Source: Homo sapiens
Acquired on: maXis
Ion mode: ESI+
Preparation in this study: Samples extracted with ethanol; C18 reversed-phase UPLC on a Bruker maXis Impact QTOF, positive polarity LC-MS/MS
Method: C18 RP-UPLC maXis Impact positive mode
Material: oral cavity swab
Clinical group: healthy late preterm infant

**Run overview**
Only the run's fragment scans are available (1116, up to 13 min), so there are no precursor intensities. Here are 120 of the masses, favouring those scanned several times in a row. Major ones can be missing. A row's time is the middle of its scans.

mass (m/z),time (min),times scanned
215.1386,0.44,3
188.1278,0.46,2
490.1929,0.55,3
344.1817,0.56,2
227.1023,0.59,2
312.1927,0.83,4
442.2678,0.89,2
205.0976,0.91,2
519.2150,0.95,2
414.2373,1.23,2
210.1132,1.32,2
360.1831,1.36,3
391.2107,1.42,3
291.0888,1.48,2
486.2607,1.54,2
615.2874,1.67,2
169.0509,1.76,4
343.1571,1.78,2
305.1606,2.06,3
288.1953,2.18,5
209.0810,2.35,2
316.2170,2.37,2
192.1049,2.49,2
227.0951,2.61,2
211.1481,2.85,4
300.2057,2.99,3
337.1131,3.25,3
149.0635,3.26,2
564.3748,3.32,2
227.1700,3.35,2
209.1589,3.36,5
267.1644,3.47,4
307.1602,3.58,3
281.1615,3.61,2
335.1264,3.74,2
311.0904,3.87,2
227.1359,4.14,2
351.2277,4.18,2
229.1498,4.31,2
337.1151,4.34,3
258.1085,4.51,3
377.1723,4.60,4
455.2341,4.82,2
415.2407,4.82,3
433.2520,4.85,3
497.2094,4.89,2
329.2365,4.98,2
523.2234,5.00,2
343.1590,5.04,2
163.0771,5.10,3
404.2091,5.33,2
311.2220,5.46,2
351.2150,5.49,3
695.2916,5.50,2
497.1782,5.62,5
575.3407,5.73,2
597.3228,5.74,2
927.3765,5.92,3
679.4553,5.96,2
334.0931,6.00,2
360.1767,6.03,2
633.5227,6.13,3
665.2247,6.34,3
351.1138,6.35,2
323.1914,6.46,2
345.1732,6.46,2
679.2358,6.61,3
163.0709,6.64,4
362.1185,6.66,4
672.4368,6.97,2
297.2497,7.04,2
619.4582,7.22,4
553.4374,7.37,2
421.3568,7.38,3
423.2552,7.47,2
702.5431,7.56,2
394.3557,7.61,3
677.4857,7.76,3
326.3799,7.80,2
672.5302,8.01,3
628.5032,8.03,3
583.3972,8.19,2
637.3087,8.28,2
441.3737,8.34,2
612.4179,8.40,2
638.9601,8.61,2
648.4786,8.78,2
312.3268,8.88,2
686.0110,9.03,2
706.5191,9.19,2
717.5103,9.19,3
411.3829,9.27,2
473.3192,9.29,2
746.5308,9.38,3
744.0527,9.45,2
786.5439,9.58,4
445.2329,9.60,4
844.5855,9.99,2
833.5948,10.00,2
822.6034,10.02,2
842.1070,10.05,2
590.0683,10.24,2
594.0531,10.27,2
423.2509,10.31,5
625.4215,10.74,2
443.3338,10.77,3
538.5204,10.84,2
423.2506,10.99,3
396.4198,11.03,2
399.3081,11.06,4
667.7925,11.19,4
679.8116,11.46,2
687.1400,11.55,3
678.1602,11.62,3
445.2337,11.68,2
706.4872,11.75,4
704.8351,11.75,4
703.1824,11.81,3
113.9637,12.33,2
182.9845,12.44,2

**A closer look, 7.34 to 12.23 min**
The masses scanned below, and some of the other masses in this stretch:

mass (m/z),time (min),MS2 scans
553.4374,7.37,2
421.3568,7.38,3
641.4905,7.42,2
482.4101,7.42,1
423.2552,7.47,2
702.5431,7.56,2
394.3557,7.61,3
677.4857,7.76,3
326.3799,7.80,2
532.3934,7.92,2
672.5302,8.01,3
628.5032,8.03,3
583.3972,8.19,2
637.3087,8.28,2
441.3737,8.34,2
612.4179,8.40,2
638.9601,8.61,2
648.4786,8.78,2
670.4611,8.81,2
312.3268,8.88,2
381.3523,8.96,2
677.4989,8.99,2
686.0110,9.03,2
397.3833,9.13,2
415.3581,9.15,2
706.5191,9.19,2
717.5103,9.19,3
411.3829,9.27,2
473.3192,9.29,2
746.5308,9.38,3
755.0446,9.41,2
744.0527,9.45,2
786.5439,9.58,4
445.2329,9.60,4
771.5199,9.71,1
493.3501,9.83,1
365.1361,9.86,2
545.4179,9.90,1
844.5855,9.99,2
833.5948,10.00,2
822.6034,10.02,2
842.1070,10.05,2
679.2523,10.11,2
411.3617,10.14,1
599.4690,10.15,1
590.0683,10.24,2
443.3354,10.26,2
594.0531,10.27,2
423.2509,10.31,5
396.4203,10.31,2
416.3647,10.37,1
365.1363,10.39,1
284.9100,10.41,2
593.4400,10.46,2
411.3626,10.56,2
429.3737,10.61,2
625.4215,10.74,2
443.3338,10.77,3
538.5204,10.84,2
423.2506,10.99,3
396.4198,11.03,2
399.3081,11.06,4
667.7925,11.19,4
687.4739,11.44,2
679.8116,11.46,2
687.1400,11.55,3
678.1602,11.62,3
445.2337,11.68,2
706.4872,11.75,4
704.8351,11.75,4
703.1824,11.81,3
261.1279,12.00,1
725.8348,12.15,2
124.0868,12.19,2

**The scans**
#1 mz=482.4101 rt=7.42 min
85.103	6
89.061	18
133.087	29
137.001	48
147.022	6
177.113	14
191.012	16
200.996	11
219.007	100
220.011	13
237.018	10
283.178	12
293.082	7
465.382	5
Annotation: Best ion formula, uncertain: C25H56NO7+. The call may need more than this one scan.

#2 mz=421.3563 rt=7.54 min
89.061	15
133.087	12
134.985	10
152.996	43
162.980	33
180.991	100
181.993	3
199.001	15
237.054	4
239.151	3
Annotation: Best ion formula, uncertain: C23H49O6+. Some main peaks are unassigned, so the spectrum may be mixed.

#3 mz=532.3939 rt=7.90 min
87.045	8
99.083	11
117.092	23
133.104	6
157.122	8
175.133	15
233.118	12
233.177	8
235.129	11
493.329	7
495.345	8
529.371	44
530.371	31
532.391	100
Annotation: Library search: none. No confident formula. Small ions: 87.045 C4H7O2+.

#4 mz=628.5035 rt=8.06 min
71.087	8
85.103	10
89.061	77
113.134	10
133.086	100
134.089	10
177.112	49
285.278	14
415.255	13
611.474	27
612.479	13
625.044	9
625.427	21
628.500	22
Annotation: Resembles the [M+NH4]+ spectrum of Polidocanol (CCCCCCCCCCCCOCCOCCOCCOCCOCCOCCOCCOCCOCCO, m/z 600.4681); the precursor differs by +C2H4. Formula C32H66O10, [M+NH4]+. The formula is firmer than the structure.

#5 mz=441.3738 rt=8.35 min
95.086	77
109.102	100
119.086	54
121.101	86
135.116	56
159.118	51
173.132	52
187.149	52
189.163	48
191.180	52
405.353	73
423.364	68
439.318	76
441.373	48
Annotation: Assigned product ions: 405.353 C30H45+, 121.101 C9H13+, 109.102 C8H13+, 95.086 C7H11+. The ion is C30H49O2+.

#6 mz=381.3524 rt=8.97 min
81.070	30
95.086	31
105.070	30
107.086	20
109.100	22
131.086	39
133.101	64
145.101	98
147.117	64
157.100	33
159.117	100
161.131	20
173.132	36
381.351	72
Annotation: The ion is C28H45+.

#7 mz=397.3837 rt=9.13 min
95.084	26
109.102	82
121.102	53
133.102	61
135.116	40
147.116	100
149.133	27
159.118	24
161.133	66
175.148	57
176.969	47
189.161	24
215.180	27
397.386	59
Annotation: Peaks explained: 147.116 C11H15+, 109.102 C8H13+. The ion is C29H49+.
Chance of each structure for C29H52O2 [M+H-2H2O]+: 6% CCC(CCC(C)C1CCC2C3CCC4CC(O)CCC4(C)C3CC(O)C12C)C(C)C | 5% Stigmastane-3,6-diol, CCC(CCC(C)C1CCC2C3CC(O)C4CC(O)CCC4(C)C3CCC12C)C(C)C | 89% not listed

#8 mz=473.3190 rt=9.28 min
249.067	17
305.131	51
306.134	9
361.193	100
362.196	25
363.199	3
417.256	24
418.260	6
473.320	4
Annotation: Fragments: 417.256 C25H38O3P+, 361.193 C21H30O3P+, 305.131 C17H22O3P+, 249.067 C13H14O3P+. Likely formula C29H45O3P ([M+H]+, ion C29H46O3P+).
Chance of each structure for C29H45O3P [M+H]+: 25% CC(C)(C)c1ccc(OP(C)(=O)Oc2ccc(C(C)(C)C)cc2C(C)(C)C)c(C(C)(C)C)c1 | 14% bis(2,4-ditert-butylphenyl) methyl phosphite, COP(Oc1ccc(C(C)(C)C)cc1C(C)(C)C)Oc1ccc(C(C)(C)C)cc1C(C)(C)C | 11% Cc1cc(C(C)(C)C)c(OP(O)Oc2ccc(C(C)(C)C)cc2C(C)(C)C)c(C(C)(C)C)c1 | 50% not listed

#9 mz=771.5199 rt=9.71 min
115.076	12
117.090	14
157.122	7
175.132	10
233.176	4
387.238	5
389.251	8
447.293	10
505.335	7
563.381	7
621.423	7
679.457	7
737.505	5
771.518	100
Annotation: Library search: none. No confident formula.

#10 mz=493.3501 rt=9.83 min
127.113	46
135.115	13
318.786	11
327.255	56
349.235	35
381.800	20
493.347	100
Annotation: Best ion formula, uncertain: C27H50NaO6+.

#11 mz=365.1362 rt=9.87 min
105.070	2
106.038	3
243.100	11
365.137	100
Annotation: Best ion formula, uncertain: C20H22NaO5+.
Chance of each structure for C20H22O5 [M+Na]+: 12% CC(=O)OC1C(=O)CC23CCCC(OC(=O)c4ccccc4)C2(C)C13 | 88% not listed

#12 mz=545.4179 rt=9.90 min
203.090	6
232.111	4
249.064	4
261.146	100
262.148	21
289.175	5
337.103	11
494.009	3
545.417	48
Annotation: Likely formula C32H58O5 ([M+Na]+, ion C32H58NaO5+).
Chance of each structure for C32H58O5 [M+Na]+: 4% CCCCCCCCCCCCCCCCCC(=O)OC1CCC(C)C23OC(C)C(CC(O)C12C)C3O (in silico) | 3% CCCCCCCCCCCCCCCCCC(=O)OC1CCC(O)C2CC(=O)OC(C)CCCCC12 (in silico) | 3% CCCCCCCCCCCCCCCCCOC1OC2OC3(C)CCC4C(C)CCC(C1C)C24OO3 (in silico) | 90% not listed

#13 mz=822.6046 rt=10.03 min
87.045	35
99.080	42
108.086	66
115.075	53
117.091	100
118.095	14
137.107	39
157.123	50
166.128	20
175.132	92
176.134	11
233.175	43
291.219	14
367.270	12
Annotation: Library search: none. No confident formula. Small ions: 87.045 C4H7O2+.

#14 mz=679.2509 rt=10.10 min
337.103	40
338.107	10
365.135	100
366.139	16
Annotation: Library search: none. Formula candidates: C29H43O18+, score 0.09.

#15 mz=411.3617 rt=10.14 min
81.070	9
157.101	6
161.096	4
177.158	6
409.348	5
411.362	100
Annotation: The ion is C29H47O+. A better scan would help confirm this.

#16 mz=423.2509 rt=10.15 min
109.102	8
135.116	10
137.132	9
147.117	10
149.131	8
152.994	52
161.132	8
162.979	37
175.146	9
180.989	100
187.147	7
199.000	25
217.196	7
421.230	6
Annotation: Tentatively dibutyl 2-dibutoxyphosphorylbutanedioate, CCCCOC(=O)CC(C(=O)OCCCC)P(=O)(OCCCC)OCCCC or a related isomer (C20H39O7P, [M+H]+).
Chance of each structure for C20H39O7P [M+H]+: 36% dibutyl 2-dibutoxyphosphorylbutanedioate, CCCCOC(=O)CC(C(=O)OCCCC)P(=O)(OCCCC)OCCCC | 13% (1,4-dioctoxy-1,4-dioxobutan-2-yl)phosphonic acid, CCCCCCCCOC(=O)CC(C(=O)OCCCCCCCC)P(=O)(O)O | 51% not listed

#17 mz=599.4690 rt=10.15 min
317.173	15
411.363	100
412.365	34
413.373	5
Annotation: Likely formula C38H62O5 ([M+H]+, ion C38H63O5+).
Chance of each structure for C38H62O5 [M+H]+: 15% CCC(CCC(C)C1CCC2C3C(=O)C=C4CC(OC(=O)CCCCCCCC(=O)O)CCC4(C)C3CCC12C)C(C)C (in silico) | 85% not listed

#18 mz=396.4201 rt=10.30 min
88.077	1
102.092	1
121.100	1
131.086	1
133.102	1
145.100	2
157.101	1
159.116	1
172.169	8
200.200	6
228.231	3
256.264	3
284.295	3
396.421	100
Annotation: Best ion formula, uncertain: C26H54NO+.

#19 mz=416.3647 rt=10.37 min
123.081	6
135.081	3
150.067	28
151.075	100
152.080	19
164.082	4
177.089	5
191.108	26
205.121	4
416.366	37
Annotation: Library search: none. Formula candidates: C26H46N3O+, score 0.49.

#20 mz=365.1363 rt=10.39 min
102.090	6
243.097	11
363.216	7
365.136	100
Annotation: Best ion formula, uncertain: C20H22NaO5+. A better scan would help confirm this.

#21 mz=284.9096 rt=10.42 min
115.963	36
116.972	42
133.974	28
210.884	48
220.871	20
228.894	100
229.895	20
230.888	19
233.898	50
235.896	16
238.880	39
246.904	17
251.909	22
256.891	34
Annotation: Likely inorganic or metal-containing ion.

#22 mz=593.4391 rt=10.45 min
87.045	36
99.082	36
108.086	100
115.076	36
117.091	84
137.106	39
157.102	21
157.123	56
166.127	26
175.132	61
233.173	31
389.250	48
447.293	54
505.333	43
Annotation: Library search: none. No confident formula. Small ions: 87.045 C4H7O2+.

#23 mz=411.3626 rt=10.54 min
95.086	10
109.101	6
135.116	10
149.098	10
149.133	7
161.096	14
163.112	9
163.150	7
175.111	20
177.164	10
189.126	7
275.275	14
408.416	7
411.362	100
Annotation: [M+H]+ of C29H46O; best candidate, uncertain: Stigmasta-4,6-dien-3-one, CCC(CCC(C)C1CCC2C3C=CC4=CC(=O)CCC4(C)C3CCC12C)C(C)C.
Chance of each structure for C29H46O [M+H]+: 51% Stigmasta-4,6-dien-3-one, CCC(CCC(C)C1CCC2C3C=CC4=CC(=O)CCC4(C)C3CCC12C)C(C)C | 5% Stigmasta-3,5-dien-7-one, CCC(CCC(C)C1CCC2C3C(=O)C=C4C=CCCC4(C)C3CCC12C)C(C)C | 44% not listed

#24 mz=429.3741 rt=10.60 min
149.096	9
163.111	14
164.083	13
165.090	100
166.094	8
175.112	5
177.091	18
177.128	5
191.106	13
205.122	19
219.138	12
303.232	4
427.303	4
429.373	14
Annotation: Likely formula C29H48O2 ([M+H]+, ion C29H49O2+).

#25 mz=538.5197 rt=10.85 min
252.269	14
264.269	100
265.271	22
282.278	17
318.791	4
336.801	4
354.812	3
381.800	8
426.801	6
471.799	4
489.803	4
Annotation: Fragment formulas: 282.278 C18H36NO+, 264.269 C18H34N+, 252.269 C17H34N+. ceramide; Cer 18:1;O2/16:0; C34H67NO3; [M+H]+.

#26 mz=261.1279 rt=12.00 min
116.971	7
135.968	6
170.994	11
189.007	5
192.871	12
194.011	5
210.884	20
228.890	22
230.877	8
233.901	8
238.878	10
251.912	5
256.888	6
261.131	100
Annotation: Likely inorganic or metal-containing ion.

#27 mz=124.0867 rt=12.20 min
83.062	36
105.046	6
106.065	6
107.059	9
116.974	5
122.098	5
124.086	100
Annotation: Assigned product ions: 107.059 C6H7N2+, 83.062 C4H7N2+. The ion is C6H10N3+. Class: Diazines.

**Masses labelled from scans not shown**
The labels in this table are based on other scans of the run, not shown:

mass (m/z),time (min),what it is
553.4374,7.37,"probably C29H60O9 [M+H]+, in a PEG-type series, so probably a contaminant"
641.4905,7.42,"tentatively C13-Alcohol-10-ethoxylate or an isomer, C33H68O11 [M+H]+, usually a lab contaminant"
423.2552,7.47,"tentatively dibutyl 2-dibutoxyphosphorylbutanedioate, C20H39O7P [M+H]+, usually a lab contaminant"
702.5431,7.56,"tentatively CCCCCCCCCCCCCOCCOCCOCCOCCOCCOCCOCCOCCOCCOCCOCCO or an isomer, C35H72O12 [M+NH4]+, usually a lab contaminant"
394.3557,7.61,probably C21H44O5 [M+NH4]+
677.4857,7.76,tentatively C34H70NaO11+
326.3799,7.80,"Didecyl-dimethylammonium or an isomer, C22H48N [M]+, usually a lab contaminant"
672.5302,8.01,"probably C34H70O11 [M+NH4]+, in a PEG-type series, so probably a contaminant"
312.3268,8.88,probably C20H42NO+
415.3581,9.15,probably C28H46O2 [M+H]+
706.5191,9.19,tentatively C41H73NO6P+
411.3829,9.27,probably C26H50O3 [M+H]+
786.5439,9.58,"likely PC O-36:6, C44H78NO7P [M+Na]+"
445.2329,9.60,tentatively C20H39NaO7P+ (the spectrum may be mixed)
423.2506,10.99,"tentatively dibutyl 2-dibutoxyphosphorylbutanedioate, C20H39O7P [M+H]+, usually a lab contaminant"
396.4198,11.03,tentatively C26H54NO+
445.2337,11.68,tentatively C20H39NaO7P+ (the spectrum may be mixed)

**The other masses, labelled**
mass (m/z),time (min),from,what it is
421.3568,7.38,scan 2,"tentatively C23H49O6+ (the spectrum may be mixed), in a PEG-type series, so probably a contaminant"
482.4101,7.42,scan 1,tentatively C25H56NO7+
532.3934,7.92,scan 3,unknown
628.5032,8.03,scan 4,"probably C32H66O10 [M+NH4]+, in a PEG-type series, so probably a contaminant"
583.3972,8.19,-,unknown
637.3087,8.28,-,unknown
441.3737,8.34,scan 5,C30H49O2+
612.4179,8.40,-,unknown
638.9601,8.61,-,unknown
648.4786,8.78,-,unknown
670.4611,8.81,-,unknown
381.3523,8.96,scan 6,C28H45+
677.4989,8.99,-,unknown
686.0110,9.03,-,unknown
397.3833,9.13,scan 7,C29H49+
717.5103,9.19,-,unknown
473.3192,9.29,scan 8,probably C29H45O3P [M+H]+
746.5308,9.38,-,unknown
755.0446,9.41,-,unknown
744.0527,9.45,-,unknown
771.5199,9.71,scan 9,unknown
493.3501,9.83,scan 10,tentatively C27H50NaO6+
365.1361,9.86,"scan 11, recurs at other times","tentatively C20H22NaO5+ (perhaps background, or a peak's tail)"
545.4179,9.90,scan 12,probably C32H58O5 [M+Na]+
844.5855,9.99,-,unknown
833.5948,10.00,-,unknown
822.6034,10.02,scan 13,unknown
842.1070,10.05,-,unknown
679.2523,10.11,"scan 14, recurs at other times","unknown (perhaps background, or a peak's tail)"
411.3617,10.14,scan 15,probably C29H47O+
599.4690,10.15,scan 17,probably C38H62O5 [M+H]+
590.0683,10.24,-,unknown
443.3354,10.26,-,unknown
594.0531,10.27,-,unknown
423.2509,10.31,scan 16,"tentatively dibutyl 2-dibutoxyphosphorylbutanedioate or an isomer, C20H39O7P [M+H]+, usually a lab contaminant"
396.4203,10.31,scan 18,tentatively C26H54NO+
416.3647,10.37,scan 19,unknown
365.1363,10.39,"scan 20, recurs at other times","tentatively C20H22NaO5+ (perhaps background, or a peak's tail)"
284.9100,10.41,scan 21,probably an inorganic or metal-containing ion
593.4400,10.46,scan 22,unknown
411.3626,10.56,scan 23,"tentatively Stigmasta-4,6-dien-3-one, C29H46O [M+H]+"
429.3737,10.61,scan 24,probably C29H48O2 [M+H]+
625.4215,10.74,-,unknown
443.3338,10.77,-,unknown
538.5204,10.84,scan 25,"Cer 18:1;O2/16:0, C34H67NO3 [M+H]+"
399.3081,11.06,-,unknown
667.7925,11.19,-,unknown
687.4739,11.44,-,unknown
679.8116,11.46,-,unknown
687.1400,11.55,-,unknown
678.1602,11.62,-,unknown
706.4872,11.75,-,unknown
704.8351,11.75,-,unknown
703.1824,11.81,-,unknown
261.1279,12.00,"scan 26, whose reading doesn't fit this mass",unknown
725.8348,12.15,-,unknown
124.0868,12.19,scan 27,C6H10N3+